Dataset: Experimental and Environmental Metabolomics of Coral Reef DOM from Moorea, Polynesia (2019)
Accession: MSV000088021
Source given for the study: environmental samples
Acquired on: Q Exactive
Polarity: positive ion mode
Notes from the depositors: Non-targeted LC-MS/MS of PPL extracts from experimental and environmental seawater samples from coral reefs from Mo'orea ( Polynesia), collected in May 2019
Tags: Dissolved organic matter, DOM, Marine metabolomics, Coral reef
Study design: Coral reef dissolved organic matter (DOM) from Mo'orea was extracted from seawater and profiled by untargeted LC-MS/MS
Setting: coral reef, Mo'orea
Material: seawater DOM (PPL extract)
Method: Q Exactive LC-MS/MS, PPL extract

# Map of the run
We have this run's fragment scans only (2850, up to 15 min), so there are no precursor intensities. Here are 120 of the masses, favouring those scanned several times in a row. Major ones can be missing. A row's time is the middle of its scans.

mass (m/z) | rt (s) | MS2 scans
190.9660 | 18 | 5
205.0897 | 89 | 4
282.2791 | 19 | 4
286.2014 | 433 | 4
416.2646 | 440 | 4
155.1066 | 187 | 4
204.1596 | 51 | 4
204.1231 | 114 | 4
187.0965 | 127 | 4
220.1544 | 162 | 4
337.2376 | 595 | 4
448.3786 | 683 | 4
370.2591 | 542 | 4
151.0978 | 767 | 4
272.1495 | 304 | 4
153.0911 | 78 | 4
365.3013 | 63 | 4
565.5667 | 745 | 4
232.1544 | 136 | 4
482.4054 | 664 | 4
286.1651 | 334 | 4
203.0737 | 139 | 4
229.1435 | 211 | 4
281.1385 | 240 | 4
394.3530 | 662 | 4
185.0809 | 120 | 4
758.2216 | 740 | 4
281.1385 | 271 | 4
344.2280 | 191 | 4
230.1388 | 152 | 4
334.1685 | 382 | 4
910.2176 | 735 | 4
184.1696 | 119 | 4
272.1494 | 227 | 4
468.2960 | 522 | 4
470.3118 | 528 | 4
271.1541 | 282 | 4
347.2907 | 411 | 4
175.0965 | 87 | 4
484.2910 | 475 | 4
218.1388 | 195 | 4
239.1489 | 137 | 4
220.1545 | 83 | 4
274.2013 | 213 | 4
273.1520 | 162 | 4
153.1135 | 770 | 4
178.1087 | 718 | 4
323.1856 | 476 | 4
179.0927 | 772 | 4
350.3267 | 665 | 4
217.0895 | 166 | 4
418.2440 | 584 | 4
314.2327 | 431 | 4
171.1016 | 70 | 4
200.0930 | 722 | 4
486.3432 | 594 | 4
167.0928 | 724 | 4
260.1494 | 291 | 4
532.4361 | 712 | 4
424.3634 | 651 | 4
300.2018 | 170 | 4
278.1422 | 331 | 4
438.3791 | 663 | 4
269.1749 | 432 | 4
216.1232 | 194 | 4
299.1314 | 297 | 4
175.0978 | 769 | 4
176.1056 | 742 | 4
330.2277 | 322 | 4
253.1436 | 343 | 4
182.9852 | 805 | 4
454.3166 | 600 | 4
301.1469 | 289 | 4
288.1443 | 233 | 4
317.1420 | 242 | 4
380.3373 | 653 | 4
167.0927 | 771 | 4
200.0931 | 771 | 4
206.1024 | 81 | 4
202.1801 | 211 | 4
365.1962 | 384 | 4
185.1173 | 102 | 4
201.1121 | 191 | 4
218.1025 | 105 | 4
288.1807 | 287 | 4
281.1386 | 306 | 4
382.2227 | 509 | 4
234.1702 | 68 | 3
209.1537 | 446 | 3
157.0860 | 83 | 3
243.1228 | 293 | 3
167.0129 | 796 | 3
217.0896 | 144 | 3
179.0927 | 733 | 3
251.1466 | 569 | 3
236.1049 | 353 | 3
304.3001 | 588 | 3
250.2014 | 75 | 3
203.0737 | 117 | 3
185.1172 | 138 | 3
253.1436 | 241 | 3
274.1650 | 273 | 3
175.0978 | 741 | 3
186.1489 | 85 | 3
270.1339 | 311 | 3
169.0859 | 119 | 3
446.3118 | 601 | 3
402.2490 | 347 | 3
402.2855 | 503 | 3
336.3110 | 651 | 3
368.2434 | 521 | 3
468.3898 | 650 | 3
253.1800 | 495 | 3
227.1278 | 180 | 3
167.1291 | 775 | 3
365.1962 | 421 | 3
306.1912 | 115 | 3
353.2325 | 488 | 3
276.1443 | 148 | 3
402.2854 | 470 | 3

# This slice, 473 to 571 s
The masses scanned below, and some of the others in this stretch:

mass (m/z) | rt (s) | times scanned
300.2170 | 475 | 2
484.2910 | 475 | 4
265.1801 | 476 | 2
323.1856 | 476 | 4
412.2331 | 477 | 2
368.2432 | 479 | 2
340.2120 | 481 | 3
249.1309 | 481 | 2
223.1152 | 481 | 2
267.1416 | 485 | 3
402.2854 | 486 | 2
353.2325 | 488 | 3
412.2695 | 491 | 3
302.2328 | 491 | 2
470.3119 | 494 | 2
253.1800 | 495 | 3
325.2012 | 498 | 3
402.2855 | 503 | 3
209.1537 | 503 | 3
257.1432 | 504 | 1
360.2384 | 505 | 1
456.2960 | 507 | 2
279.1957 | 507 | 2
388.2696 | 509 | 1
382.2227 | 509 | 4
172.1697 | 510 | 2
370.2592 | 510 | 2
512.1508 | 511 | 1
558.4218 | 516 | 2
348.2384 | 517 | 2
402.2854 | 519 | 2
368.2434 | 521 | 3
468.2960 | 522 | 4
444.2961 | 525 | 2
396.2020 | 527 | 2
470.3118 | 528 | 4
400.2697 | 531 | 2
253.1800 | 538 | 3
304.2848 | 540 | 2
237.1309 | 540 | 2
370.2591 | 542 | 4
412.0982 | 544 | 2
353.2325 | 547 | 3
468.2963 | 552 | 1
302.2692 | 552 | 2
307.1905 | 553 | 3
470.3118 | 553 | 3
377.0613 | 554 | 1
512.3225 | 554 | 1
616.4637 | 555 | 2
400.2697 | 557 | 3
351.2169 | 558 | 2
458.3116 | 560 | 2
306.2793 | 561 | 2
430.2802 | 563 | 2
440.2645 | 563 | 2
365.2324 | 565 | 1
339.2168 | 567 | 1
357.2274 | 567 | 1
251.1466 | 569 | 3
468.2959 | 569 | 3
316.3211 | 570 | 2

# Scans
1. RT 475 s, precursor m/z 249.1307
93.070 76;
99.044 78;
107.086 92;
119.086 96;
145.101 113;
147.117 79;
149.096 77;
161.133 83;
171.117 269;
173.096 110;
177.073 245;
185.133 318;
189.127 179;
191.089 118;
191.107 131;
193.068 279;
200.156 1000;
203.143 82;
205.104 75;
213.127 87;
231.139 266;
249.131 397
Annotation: Mass differences fit C4H8 to 193.068. Fragment formulas: 193.068 C11H13OS+, 185.133 C14H17+, 171.117 C13H15+. Tentative composition C15H21OS+.

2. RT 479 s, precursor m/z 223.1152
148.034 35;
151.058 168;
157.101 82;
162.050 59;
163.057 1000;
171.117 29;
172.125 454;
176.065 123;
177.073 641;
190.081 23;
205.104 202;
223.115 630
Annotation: Assigned ions: 205.104 C13H17S+, 177.073 C11H13S+, 163.057 C10H11S+. The ion is C13H19OS+.

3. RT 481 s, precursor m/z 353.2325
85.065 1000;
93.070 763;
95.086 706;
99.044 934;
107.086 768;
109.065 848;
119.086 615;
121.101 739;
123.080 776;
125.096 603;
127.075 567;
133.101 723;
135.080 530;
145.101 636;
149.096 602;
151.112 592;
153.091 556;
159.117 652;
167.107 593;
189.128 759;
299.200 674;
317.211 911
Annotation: Assigned product ions: 317.211 C20H29O3+, 109.065 C7H9O+, 107.086 C8H11+, 93.070 C7H9+. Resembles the [M+H-H2O]+ spectrum of FA 18:2;O3 (m/z 311.2217); the precursor differs by +C2H2O. Ion formula C20H33O5+. The scaffold is a hypothesis.

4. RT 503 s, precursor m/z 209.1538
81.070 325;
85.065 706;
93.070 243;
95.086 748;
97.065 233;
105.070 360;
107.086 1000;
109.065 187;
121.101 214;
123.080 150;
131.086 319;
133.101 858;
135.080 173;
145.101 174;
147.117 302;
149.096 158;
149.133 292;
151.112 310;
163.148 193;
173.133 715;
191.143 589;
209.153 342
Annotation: Peaks explained: 173.133 C13H17+, 107.086 C8H11+, 95.086 C7H11+. The ion is C13H21O2+.

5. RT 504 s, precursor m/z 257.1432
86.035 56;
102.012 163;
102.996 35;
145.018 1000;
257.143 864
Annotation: Ion C11H21N4OS+, likely [M+H]+ of C11H20N4OS; structure open.

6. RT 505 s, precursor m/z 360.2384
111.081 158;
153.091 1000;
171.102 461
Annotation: Tentative composition C18H34NO6+.

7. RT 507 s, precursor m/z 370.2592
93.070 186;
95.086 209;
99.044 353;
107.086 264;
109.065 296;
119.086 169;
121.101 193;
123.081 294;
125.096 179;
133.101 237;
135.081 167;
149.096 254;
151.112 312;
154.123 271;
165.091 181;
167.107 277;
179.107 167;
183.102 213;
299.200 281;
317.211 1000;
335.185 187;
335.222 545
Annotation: The ion is C20H36NO5+.

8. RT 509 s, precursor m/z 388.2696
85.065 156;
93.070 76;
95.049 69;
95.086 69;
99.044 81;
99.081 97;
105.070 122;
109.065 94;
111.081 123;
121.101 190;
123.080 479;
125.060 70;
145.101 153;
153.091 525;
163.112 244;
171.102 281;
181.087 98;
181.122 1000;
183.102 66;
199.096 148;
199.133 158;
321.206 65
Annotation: Ion C20H38NO6+, likely [M+NH4]+ of C20H34O6; structure open.

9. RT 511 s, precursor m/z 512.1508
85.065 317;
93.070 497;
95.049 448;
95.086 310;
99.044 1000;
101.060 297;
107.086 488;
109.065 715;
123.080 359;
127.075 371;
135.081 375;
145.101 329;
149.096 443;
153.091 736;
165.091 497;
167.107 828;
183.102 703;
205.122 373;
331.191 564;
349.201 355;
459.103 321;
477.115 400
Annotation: Mass differences fit H2O + NH3 to 477.115. By mass alone: 153.091 C9H13O2+, 109.065 C7H9O+, 107.086 C8H11+, 99.044 C5H7O2+, 93.070 C7H9+. Tentative formulas, best first: C17H32NNaO13P+ 0.08. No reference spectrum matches.

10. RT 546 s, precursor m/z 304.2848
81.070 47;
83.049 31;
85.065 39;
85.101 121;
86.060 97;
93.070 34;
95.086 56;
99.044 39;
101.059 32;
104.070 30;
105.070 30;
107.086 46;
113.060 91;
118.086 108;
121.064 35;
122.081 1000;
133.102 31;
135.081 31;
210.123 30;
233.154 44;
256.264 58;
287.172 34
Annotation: Tentative formulas, best first: C17H38NO3+ 0.84. Under C17H38NO3+: assigned product ions: 256.264 C16H34NO+, 122.081 C4H12NO3+, 118.086 C5H12NO2+, 113.060 C6H9O2+, 86.060 C4H8NO+, 85.101 C6H13+. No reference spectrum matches.

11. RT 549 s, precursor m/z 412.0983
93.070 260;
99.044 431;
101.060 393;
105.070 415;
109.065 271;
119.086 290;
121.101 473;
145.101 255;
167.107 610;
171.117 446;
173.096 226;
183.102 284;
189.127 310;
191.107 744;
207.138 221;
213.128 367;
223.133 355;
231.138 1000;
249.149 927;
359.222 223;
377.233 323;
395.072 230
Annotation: Mass differences fit NH3 to 395.072. By mass alone: 171.117 C13H15+, 119.086 C9H11+, 105.070 C8H9+, 101.060 C5H9O2+, 99.044 C5H7O2+. Tentative formulas, best first: C19H23ClNO5S+ 0.13. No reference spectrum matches.

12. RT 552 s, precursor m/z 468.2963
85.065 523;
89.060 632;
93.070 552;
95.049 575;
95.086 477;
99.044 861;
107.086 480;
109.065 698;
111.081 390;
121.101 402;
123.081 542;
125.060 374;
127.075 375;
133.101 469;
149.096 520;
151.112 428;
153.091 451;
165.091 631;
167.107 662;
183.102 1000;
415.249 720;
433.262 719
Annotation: Ion C25H42NO7+, likely [M+NH4]+ of C25H38O7; structure open.

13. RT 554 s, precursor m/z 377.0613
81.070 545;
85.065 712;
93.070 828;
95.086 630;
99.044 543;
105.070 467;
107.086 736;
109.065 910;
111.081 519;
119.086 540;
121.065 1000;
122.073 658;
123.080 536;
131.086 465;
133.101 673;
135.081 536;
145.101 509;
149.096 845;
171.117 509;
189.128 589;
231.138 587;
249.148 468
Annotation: By mass alone: 121.065 C8H9O+, 109.065 C7H9O+, 107.086 C8H11+, 93.070 C7H9+, 85.065 C5H9O+. Tentative formulas, best first: C16H18BrN4O2+ 0.29; C19H18ClO4S+ 0.13. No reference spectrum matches.

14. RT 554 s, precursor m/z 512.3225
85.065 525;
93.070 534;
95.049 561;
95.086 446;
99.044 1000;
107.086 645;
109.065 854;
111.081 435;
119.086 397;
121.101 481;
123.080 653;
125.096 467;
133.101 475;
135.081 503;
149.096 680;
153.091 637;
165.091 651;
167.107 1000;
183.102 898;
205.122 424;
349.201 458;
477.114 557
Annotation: Ion C27H46NO8+, likely [M+NH4]+ of C27H42O8; structure open.

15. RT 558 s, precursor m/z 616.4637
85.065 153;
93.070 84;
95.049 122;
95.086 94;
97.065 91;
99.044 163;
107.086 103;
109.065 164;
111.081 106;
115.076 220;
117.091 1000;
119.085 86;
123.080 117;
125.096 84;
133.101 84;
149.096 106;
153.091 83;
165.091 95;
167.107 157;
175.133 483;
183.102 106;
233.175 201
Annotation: [M+NH4]+ of C30H62O11; probably PPG (10), CC(O)COC(C)COC(C)COC(C)COC(C)COC(C)COC(C)COC(C)COC(C)COC(C)CO or a near isomer.
Chance of each structure for C30H62O11 [M+NH4]+:
PPG (10), CC(O)COC(C)COC(C)COC(C)COC(C)COC(C)COC(C)COC(C)COC(C)COC(C)CO: 0.21
not listed: 0.79

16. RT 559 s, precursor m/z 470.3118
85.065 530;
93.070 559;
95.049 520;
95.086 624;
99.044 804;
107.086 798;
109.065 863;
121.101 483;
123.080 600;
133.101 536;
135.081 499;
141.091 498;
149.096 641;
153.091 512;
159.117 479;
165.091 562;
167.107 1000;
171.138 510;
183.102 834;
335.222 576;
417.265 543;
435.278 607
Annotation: Ion C25H44NO7+, likely [M+NH4]+ of C25H40O7; structure open.

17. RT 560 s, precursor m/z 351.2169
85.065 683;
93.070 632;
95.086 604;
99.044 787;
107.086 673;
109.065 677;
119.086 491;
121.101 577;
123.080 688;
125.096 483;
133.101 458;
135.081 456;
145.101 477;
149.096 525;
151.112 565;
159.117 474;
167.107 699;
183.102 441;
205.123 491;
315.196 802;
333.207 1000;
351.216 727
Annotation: Mass differences fit H2O to 333.207, 2 H2O to 315.196. The ion is C20H31O5+.

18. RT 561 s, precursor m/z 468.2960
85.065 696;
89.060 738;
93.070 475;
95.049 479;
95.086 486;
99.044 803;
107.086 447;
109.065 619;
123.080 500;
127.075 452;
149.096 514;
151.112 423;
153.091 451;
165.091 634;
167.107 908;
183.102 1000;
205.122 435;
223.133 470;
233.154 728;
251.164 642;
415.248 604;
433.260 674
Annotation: Mass differences fit H2O + NH3 to 433.260. Ion C25H42NO7+, likely [M+NH4]+ of C25H38O7; structure open.

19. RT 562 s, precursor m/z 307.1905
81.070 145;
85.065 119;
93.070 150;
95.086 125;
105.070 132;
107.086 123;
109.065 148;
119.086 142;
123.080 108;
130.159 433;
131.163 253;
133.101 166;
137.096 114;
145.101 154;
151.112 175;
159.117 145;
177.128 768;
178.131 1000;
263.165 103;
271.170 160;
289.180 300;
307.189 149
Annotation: Mass differences fit H2O to 289.180, 2 H2O to 271.170. The ion is C18H27O4+.

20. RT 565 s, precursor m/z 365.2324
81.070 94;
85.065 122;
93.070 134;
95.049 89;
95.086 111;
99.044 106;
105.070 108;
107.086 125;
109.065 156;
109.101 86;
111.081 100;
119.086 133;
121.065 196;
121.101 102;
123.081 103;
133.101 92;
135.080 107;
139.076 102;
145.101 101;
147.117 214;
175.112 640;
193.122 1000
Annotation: Assigned product ions: 193.122 C12H17O2+, 175.112 C12H15O+. The ion is C21H33O5+.

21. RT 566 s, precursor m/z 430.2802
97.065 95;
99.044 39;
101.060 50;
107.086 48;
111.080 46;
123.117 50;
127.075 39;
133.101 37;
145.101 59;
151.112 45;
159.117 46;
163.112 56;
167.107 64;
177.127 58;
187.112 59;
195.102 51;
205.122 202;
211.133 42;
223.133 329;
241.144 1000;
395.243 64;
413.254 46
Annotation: Ion C22H40NO7+, likely [M+NH4]+ of C22H36O7; structure open.

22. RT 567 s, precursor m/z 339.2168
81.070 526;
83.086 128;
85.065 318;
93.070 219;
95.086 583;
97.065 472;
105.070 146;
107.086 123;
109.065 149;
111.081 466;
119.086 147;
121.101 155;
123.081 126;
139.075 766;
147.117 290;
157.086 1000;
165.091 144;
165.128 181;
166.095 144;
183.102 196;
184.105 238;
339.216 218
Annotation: The ion is C19H31O5+.

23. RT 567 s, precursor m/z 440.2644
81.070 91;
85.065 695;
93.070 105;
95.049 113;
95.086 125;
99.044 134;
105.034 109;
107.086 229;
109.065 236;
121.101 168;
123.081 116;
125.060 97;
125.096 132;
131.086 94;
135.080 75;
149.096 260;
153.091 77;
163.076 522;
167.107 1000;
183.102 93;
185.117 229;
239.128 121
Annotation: The ion is C23H38NO7+.

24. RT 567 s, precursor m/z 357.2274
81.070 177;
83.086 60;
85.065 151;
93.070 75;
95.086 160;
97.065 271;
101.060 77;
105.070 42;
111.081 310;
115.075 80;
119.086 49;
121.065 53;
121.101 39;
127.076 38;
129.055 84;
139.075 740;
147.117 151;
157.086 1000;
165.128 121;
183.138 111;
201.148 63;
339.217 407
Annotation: Fragment formulas: 157.086 C8H13O3+, 139.075 C8H11O2+. Ion C19H33O6+, likely [M+H]+ of C19H32O6; structure open.

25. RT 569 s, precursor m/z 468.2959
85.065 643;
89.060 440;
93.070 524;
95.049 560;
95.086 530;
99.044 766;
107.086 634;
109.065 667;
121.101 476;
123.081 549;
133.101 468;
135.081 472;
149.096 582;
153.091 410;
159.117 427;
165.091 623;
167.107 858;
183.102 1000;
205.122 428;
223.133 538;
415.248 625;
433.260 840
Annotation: Ion C25H42NO7+, likely [M+NH4]+ of C25H38O7; structure open.

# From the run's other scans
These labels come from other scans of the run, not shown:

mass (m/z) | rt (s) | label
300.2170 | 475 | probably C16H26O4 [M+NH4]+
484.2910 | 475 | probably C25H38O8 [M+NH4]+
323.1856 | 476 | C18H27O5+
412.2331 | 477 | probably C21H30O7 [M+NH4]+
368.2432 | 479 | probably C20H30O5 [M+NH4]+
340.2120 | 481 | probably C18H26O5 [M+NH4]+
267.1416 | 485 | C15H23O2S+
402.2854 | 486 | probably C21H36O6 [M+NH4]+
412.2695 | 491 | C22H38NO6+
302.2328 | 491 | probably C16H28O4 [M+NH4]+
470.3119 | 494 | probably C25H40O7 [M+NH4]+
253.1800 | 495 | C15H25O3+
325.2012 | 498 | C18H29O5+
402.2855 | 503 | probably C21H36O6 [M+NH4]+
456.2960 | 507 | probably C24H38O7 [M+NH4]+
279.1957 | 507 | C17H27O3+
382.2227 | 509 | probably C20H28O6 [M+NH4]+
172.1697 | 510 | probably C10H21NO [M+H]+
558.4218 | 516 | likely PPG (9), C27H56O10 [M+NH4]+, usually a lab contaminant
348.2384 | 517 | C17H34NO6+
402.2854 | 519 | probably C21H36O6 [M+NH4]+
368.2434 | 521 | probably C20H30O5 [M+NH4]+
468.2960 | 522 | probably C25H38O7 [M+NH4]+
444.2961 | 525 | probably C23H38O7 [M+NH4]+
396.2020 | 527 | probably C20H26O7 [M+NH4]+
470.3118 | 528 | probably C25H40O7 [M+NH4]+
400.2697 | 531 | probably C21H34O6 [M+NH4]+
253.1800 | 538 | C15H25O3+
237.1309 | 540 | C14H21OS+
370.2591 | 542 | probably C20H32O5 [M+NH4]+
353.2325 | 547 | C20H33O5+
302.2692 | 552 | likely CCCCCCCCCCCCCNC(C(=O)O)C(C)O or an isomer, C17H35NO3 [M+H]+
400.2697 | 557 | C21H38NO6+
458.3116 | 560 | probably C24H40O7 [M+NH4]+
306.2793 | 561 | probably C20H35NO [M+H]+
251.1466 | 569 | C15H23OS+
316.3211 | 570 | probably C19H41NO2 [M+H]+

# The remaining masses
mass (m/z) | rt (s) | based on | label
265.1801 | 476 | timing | probably [M+H-H2O]+ of the molecule that gives 300.2170 (C16H26O4)
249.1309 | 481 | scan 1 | tentatively C15H21OS+
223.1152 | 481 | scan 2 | C13H19OS+
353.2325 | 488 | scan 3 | C20H33O5+
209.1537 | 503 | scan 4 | C13H21O2+
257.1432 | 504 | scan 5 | probably C11H20N4OS [M+H]+
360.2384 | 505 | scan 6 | tentatively C18H34NO6+
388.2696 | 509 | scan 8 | probably C20H34O6 [M+NH4]+
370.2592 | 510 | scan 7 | C20H36NO5+
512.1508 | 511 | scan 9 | unassigned
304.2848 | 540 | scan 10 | unassigned
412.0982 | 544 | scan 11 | unassigned
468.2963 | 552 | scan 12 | probably C25H38O7 [M+NH4]+
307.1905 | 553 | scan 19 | C18H27O4+
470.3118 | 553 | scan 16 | probably C25H40O7 [M+NH4]+
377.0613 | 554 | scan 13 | unassigned
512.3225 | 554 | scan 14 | probably C27H42O8 [M+NH4]+
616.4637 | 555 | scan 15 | likely PPG (10) or an isomer, C30H62O11 [M+NH4]+, usually a lab contaminant
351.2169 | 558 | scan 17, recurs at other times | C20H31O5+ (perhaps background, or a peak's tail)
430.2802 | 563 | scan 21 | probably C22H36O7 [M+NH4]+
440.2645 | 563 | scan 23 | C23H38NO7+
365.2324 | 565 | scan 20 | C21H33O5+
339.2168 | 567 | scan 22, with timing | probably [M+H-H2O]+ of the molecule that gives 357.2274 (C19H32O6)
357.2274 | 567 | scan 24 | probably C19H32O6 [M+H]+
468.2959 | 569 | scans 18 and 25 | probably C25H38O7 [M+NH4]+

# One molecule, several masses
- At 475 s, 2 masses probably come from one molecule, C16H26O4: 300.2170 [M+NH4]+ and 265.1801 [M+H-H2O]+.
- At 567 s, 2 masses probably come from one molecule, C19H32O6: 357.2274 [M+H]+ and 339.2168 [M+H-H2O]+.